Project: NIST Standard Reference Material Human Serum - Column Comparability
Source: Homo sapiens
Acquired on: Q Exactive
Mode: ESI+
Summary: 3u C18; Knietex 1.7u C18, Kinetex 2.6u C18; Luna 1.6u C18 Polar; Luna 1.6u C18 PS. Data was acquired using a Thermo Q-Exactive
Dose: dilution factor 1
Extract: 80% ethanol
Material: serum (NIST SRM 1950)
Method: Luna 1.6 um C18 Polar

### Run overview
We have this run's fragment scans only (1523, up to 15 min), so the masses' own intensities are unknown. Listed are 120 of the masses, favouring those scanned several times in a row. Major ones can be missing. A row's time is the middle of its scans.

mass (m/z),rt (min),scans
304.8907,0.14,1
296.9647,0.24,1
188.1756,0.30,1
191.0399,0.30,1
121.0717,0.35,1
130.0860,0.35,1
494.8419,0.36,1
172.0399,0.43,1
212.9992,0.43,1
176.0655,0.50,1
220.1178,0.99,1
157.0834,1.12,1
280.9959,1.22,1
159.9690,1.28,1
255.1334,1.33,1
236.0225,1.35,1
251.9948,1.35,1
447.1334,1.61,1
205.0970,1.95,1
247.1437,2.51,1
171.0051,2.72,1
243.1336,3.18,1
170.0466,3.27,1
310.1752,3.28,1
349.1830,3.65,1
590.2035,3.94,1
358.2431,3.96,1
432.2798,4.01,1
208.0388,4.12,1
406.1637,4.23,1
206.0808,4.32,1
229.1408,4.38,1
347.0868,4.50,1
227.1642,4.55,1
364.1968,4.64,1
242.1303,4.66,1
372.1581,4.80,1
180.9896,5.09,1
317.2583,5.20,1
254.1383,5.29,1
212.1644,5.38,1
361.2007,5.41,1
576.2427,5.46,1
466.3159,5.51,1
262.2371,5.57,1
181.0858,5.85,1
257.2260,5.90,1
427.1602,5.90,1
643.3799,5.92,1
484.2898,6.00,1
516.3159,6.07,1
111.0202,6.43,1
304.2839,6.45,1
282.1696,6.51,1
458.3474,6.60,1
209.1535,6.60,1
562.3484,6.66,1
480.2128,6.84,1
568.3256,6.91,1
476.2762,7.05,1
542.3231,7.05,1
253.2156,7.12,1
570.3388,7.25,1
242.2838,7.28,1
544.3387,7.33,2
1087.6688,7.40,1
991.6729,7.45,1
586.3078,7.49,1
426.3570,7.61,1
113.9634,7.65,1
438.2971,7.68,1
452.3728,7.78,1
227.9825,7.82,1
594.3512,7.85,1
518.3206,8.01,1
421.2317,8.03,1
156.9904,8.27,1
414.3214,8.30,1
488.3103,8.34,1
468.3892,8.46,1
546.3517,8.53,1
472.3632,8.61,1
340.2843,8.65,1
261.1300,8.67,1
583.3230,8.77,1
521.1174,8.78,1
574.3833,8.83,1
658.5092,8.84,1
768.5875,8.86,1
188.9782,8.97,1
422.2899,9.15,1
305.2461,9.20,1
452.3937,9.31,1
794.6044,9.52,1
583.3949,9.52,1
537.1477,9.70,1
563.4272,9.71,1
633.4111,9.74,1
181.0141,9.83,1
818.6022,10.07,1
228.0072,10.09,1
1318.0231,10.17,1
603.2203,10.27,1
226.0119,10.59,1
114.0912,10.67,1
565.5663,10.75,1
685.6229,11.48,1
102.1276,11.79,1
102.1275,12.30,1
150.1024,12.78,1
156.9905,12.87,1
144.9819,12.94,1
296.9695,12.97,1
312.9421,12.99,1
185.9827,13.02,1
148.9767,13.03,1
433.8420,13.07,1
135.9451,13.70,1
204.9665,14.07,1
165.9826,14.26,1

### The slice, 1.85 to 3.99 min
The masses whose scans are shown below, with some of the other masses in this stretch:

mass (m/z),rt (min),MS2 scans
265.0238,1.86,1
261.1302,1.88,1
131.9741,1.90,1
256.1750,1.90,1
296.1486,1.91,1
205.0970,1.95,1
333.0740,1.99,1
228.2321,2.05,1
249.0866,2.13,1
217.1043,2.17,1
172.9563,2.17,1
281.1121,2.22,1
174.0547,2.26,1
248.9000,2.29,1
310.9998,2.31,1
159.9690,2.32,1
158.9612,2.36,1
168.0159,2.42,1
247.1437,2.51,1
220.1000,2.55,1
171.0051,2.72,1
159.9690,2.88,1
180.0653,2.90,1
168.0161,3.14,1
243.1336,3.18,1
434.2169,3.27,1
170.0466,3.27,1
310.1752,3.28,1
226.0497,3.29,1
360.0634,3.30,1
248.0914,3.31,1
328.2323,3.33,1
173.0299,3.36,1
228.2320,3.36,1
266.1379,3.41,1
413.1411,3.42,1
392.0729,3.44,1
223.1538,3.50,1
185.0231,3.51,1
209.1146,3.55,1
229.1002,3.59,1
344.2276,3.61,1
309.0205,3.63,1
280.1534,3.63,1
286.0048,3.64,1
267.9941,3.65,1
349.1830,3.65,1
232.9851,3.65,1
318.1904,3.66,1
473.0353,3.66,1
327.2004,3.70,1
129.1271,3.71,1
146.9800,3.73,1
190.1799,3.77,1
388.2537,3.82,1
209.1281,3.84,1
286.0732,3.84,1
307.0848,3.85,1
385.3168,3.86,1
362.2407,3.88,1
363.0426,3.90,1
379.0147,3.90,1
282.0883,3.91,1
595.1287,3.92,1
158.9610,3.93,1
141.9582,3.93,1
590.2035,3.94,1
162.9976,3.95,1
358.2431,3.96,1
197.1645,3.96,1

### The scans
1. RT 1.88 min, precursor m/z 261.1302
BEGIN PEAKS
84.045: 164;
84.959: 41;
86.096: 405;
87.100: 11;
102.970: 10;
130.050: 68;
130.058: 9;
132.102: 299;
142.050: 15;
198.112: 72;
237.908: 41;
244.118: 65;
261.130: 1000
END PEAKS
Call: Small ions: 132.102 C6H14NO2+, 86.096 C5H12N+. Commonly read as 86.096 (leucine or isoleucine immonium), though other structures fit.

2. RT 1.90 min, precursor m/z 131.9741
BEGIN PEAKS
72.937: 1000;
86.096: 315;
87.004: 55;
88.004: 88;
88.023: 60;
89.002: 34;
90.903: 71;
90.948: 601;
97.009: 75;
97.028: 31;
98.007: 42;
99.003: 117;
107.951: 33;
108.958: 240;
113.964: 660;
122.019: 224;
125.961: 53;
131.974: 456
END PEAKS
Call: Likely inorganic or metal-containing ion. (p = 0.80)

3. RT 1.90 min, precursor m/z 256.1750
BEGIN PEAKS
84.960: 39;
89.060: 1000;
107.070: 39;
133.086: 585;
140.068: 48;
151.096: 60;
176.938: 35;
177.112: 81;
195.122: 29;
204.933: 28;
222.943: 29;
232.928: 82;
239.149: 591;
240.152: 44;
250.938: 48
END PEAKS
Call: [M+NH4]+ of C10H22O6; probably pentaethylene glycol, OCCOCCOCCOCCOCCO or a near isomer. (p = 0.74).
Candidates for C10H22O6 [M+NH4]+, with the chance of each:
  pentaethylene glycol, OCCOCCOCCOCCOCCO 0.45
  not listed 0.55

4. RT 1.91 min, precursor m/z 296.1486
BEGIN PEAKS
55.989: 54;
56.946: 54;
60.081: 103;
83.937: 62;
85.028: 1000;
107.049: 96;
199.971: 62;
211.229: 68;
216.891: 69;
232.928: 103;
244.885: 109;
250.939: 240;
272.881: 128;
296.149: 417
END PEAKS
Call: Ion formula probably C15H22NO5+. (p = 0.67).
Candidates for C15H21NO5 [M+H]+, with the chance of each:
  4-hydroxyphenylacetoylcarnitine, C[N+](C)(C)CC(CC(=O)[O-])OC(=O)Cc1ccc(O)cc1 0.10
  not listed 0.90

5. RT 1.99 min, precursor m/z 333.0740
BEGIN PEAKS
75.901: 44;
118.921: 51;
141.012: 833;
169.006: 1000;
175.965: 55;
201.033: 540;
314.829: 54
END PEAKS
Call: [M+H]+ of C12H16N2O7S, probably COC(=O)Cc1cn(C2OC(CO)C(O)C2O)c(=S)[nH]c1=O. (p = 0.73). Class: Pyrimidine nucleosides.
Candidates, with the chance of each:
  COC(=O)Cc1cn(C2OC(CO)C(O)C2O)c(=S)[nH]c1=O as [M+H]+ 0.73
  COC(=O)CSc1[nH]c(=O)cc[n+]1C1OC(CO)C(O)C1O as [M+H]+ 0.04
  not listed 0.23

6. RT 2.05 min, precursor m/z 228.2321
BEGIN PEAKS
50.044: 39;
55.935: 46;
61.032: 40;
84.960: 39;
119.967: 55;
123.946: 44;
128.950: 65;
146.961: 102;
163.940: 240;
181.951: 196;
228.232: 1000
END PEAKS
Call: Likely inorganic or metal-containing ion. (p = 0.80)

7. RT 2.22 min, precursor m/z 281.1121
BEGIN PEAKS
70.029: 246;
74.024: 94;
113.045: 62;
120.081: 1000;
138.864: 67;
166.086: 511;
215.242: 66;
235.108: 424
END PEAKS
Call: [M+H]+ of C13H16N2O5; a weak lead is beta-aspartyl-phenylalanine, NC(CC(=O)NC(Cc1ccccc1)C(=O)O)C(=O)O or something close to it. (p = 0.53).
Candidates for C13H16N2O5 [M+H]+, with the chance of each:
  beta-aspartyl-phenylalanine, NC(CC(=O)NC(Cc1ccccc1)C(=O)O)C(=O)O 0.36
  Asp-Phe, NC(CC(=O)O)C(=O)NC(Cc1ccccc1)C(=O)O 0.05
  not listed 0.59

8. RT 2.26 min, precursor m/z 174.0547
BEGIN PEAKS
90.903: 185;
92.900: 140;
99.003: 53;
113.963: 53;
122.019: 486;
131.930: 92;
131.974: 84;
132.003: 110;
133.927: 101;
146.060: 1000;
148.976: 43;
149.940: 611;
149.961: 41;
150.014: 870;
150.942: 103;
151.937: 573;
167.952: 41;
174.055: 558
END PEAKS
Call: Ion formula probably C10H8NO2+. This spectrum alone may not be enough to confirm it. Much of the strong signal is not assigned to this ion.

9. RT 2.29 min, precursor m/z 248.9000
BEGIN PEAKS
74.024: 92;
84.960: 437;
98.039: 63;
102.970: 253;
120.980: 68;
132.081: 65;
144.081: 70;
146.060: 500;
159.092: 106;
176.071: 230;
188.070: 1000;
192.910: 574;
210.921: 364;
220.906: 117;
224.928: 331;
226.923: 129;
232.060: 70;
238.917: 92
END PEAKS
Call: Likely inorganic or metal-containing ion. (p = 0.80)

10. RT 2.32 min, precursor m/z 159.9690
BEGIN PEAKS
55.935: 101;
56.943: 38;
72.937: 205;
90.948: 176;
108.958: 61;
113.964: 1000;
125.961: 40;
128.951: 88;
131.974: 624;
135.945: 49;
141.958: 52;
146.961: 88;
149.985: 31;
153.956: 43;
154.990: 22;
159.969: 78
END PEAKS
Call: Likely inorganic or metal-containing ion. (p = 0.80)

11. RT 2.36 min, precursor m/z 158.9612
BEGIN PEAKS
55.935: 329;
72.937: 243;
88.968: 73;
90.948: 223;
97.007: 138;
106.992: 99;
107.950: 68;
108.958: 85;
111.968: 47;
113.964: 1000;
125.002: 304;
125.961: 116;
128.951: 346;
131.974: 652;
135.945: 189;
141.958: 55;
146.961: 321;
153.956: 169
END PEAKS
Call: Likely inorganic or metal-containing ion. (p = 0.80)

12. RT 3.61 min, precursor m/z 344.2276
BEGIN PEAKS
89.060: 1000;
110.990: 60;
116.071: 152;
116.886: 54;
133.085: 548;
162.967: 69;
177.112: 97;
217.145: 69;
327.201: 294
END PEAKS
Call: Tentatively heptaethylene glycol, OCCOCCOCCOCCOCCOCCOCCO (C14H30O8, [M+NH4]+). (p = 0.67).
Candidates for C14H30O8 [M+NH4]+, with the chance of each:
  heptaethylene glycol, OCCOCCOCCOCCOCCOCCOCCO 0.67
  not listed 0.33

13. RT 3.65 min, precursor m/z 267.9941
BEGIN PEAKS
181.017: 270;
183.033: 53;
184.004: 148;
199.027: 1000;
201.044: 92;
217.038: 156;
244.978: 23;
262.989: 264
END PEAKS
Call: Likely metal adduct ion. (p = 0.72)

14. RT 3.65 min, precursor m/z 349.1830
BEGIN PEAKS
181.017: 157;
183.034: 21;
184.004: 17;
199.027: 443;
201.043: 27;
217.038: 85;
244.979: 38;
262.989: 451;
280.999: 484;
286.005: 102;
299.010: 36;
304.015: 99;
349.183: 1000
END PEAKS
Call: Elutes with scan 12, and the two masses fit one molecule, C14H30O8, as [M+NH4]+ there and [M+Na]+ here. So this ion is probably C14H30NaO8+.

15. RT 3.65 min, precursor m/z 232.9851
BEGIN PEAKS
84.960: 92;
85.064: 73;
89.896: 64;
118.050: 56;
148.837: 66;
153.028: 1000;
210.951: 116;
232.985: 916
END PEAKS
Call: Neutral losses: SO3 to 153.028.

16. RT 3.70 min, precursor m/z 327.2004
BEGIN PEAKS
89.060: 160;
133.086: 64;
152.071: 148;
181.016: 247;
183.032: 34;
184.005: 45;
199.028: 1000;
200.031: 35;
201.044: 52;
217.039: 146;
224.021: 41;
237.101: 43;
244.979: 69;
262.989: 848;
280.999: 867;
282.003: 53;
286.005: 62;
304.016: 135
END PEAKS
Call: Ion formula probably C14H31O8+. Much of the strong signal is not assigned to this ion.

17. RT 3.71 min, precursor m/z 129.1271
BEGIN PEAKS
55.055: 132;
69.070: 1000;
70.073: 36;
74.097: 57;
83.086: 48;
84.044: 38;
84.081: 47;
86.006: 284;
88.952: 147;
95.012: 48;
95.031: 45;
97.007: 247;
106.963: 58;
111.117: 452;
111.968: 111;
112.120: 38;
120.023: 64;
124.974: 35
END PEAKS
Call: Ion C8H17O+, likely [M+H]+ of C8H16O; structure open. (p = 0.83).
Candidates for C8H16O [M+H]+, with the chance of each:
  3,4-Dimethylcyclohexanol, CC1CCC(O)CC1C 0.11
  2,4-dimethyl-Cyclohexanol, CC1CCC(O)C(C)C1 0.08
  3,5-dimethylcyclohexanol, CC1CC(C)CC(O)C1 0.06
  not listed 0.75

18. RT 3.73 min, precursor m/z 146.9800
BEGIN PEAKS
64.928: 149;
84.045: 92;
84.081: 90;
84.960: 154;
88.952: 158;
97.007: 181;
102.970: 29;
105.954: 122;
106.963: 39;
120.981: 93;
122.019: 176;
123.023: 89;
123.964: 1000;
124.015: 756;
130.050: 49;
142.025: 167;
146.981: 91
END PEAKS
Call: No confident match or formula.

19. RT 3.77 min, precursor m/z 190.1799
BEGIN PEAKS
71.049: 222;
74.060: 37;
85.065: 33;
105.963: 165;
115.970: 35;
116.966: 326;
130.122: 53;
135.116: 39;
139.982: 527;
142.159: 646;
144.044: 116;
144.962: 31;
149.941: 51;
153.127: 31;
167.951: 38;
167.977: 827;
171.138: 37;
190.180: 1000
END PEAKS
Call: Ion formula probably C10H24NO2+. This spectrum alone may not be enough to confirm it. Much of the strong signal is not assigned to this ion.

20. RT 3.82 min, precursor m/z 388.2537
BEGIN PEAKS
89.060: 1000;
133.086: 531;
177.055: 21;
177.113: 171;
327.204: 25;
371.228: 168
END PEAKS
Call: Tentatively Octaethylene glycol, OCCOCCOCCOCCOCCOCCOCCOCCO (C16H34O9, [M+NH4]+). (p = 0.70).
Candidates for C16H34O9 [M+NH4]+, with the chance of each:
  Octaethylene glycol, OCCOCCOCCOCCOCCOCCOCCOCCO 0.70
  not listed 0.30

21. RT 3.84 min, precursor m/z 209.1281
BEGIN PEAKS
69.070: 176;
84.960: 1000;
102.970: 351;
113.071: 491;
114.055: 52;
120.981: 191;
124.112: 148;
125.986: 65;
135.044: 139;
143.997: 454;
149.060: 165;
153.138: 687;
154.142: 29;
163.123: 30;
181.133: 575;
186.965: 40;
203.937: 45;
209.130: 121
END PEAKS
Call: Ion formula probably C11H17N2O2+. (p = 0.76)

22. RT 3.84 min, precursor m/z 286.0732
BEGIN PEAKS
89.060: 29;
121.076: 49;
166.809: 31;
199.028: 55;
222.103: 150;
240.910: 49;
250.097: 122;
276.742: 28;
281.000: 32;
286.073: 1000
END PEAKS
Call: Ion C15H13ClN3O+, likely [M+H]+ of C15H12ClN3O; structure open. (p = 0.82).
Candidates for C15H12ClN3O [M+H]+, with the chance of each:
  7-Aminoclonazepam, Nc1ccc2c(c1)C(c1ccccc1Cl)=NCC(=O)N2 0.49
  not listed 0.51

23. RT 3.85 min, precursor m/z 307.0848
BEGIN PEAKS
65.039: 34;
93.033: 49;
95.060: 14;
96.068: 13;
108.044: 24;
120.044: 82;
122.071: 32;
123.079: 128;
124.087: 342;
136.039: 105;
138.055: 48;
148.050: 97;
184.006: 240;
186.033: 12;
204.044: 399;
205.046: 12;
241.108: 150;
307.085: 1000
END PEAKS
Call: [M+H]+ of C13H14N4O3S, probably Cc1cc(C)nc(NS(=O)(=O)c2ccc(NC=O)cc2)n1. (p = 0.73).
Candidates for C13H14N4O3S [M+H]+, with the chance of each:
  Cc1cc(C)nc(NS(=O)(=O)c2ccc(NC=O)cc2)n1 0.73
  not listed 0.27

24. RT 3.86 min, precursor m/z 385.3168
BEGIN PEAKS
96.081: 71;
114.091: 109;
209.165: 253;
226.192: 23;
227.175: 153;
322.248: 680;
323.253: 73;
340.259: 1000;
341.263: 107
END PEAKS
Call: Tentative formulas, best first: C20H41N4O3+, score 0.73. Top candidate: [M+H]+ of C20H40N4O3. Neutral losses: C2H7N to 340.259. Small ions: 114.091 C6H12NO+, 96.081 C6H10N+.

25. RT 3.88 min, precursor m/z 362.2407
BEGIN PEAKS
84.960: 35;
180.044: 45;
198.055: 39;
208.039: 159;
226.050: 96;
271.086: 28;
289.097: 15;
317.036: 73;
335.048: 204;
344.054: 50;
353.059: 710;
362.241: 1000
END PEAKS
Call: Composition C18H33N3NaO3+; not identified further. Another ion of the same compound would help confirm this. Much of the strong signal is not assigned to this ion.

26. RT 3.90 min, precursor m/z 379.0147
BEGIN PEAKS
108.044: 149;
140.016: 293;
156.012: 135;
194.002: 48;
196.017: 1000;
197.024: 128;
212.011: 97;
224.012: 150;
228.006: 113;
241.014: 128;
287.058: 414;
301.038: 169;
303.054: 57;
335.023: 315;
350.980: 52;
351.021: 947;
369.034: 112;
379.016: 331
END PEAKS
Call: Neutral losses: CO to 351.021. Small ions: 108.044 C6H6NO+.

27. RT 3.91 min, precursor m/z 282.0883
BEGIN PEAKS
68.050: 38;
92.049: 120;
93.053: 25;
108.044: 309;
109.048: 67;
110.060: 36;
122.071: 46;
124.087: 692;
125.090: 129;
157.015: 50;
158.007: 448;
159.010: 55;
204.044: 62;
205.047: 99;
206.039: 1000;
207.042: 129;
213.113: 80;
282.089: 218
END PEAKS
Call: Small ions: 124.087 C6H10N3+, 108.044 C6H6NO+, 92.049 C6H6N+.

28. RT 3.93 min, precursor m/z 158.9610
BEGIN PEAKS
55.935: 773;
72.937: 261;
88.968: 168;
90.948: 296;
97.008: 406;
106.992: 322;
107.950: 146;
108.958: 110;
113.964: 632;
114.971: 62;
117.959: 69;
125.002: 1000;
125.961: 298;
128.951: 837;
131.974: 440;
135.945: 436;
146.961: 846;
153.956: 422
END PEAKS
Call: Likely inorganic or metal-containing ion. (p = 0.80)

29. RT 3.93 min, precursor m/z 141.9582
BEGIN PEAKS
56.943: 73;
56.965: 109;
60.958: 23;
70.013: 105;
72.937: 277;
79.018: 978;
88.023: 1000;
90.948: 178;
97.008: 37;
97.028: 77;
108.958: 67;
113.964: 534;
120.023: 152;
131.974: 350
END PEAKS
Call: Likely inorganic or metal-containing ion. (p = 0.80)

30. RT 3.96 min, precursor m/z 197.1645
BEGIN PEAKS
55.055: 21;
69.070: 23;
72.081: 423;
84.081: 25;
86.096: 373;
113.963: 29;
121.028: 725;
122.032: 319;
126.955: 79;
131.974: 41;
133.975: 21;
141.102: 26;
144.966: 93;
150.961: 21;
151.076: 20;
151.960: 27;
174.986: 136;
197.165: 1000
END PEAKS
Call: Ion formula probably C11H21N2O+. This spectrum alone may not be enough to confirm it.

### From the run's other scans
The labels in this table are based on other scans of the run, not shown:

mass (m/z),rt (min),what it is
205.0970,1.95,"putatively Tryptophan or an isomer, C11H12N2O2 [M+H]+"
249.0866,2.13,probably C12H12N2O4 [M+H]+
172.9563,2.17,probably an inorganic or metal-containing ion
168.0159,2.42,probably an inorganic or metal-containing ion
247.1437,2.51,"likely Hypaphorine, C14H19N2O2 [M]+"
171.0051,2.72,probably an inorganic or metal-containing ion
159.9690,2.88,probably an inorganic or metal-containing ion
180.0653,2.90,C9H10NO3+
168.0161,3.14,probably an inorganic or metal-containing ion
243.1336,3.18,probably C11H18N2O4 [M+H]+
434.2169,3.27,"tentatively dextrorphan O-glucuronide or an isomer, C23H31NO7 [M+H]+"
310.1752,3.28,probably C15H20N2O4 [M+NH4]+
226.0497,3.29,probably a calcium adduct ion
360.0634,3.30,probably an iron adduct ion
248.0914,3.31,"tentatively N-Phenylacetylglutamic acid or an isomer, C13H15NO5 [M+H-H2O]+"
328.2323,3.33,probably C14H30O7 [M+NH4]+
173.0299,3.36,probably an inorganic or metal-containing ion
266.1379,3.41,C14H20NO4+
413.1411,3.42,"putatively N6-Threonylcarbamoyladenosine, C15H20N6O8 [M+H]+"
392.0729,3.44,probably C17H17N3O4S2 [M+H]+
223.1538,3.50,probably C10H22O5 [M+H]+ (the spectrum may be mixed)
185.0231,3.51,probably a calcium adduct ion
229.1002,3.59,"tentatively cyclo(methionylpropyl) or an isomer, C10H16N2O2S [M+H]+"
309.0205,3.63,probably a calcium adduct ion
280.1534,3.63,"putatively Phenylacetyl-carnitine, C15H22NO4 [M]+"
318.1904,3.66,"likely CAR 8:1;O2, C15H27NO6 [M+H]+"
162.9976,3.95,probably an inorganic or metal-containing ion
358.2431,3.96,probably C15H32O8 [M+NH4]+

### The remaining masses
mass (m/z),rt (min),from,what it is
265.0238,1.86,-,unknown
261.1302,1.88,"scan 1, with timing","probably [M+Na]+ of the molecule that gives 256.1750 (likely pentaethylene glycol or an isomer), usually a lab contaminant"
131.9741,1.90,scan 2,probably an inorganic or metal-containing ion
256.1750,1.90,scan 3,"likely pentaethylene glycol or an isomer, C10H22O6 [M+NH4]+, usually a lab contaminant"
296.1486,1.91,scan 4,tentatively C15H22NO5+
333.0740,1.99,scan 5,"likely COC(=O)Cc1cn(C2OC(CO)C(O)C2O)c(=S)[nH]c1=O, C12H16N2O7S [M+H]+"
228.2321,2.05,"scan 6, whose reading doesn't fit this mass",unknown
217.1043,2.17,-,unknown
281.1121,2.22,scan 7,"tentatively beta-aspartyl-phenylalanine or an isomer, C13H16N2O5 [M+H]+"
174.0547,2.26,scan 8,tentatively C10H8NO2+ (the spectrum may be mixed)
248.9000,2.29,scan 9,probably an inorganic or metal-containing ion
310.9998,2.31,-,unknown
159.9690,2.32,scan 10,probably an inorganic or metal-containing ion
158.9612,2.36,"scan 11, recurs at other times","probably an inorganic or metal-containing ion (perhaps background, or a peak's tail)"
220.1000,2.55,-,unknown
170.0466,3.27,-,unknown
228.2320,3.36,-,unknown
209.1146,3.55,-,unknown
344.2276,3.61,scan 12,"tentatively heptaethylene glycol, C14H30O8 [M+NH4]+, usually a lab contaminant"
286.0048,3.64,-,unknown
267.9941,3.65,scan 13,probably a metal adduct ion
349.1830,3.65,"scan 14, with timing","probably [M+Na]+ of the molecule that gives 344.2276 (tentatively heptaethylene glycol), usually a lab contaminant"
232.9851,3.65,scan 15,unknown
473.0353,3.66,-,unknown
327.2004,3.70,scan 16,tentatively C14H31O8+ (the spectrum may be mixed)
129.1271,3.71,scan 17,probably C8H16O [M+H]+
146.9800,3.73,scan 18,unknown
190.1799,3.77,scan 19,tentatively C10H24NO2+ (the spectrum may be mixed)
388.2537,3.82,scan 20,"tentatively Octaethylene glycol, C16H34O9 [M+NH4]+, usually a lab contaminant"
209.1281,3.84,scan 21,tentatively C11H17N2O2+
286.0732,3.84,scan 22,probably C15H12ClN3O [M+H]+
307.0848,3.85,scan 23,"likely Cc1cc(C)nc(NS(=O)(=O)c2ccc(NC=O)cc2)n1, C13H14N4O3S [M+H]+"
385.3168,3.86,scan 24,unknown
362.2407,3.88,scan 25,probably C18H33N3NaO3+ (the spectrum may be mixed)
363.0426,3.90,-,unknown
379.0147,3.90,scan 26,unknown
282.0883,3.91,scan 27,unknown
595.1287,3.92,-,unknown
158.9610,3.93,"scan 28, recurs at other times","probably an inorganic or metal-containing ion (perhaps background, or a peak's tail)"
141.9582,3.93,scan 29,probably an inorganic or metal-containing ion
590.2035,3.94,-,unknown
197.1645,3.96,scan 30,tentatively C11H21N2O+

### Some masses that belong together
- At 1.90 min, 2 masses probably come from one molecule, likely pentaethylene glycol or an isomer (C10H22O6), usually a lab contaminant: 256.1750 [M+NH4]+ and 261.1302 [M+Na]+.
- At 3.61 min, 2 masses probably come from one molecule, tentatively heptaethylene glycol (C14H30O8), usually a lab contaminant: 344.2276 [M+NH4]+ and 349.1830 [M+Na]+.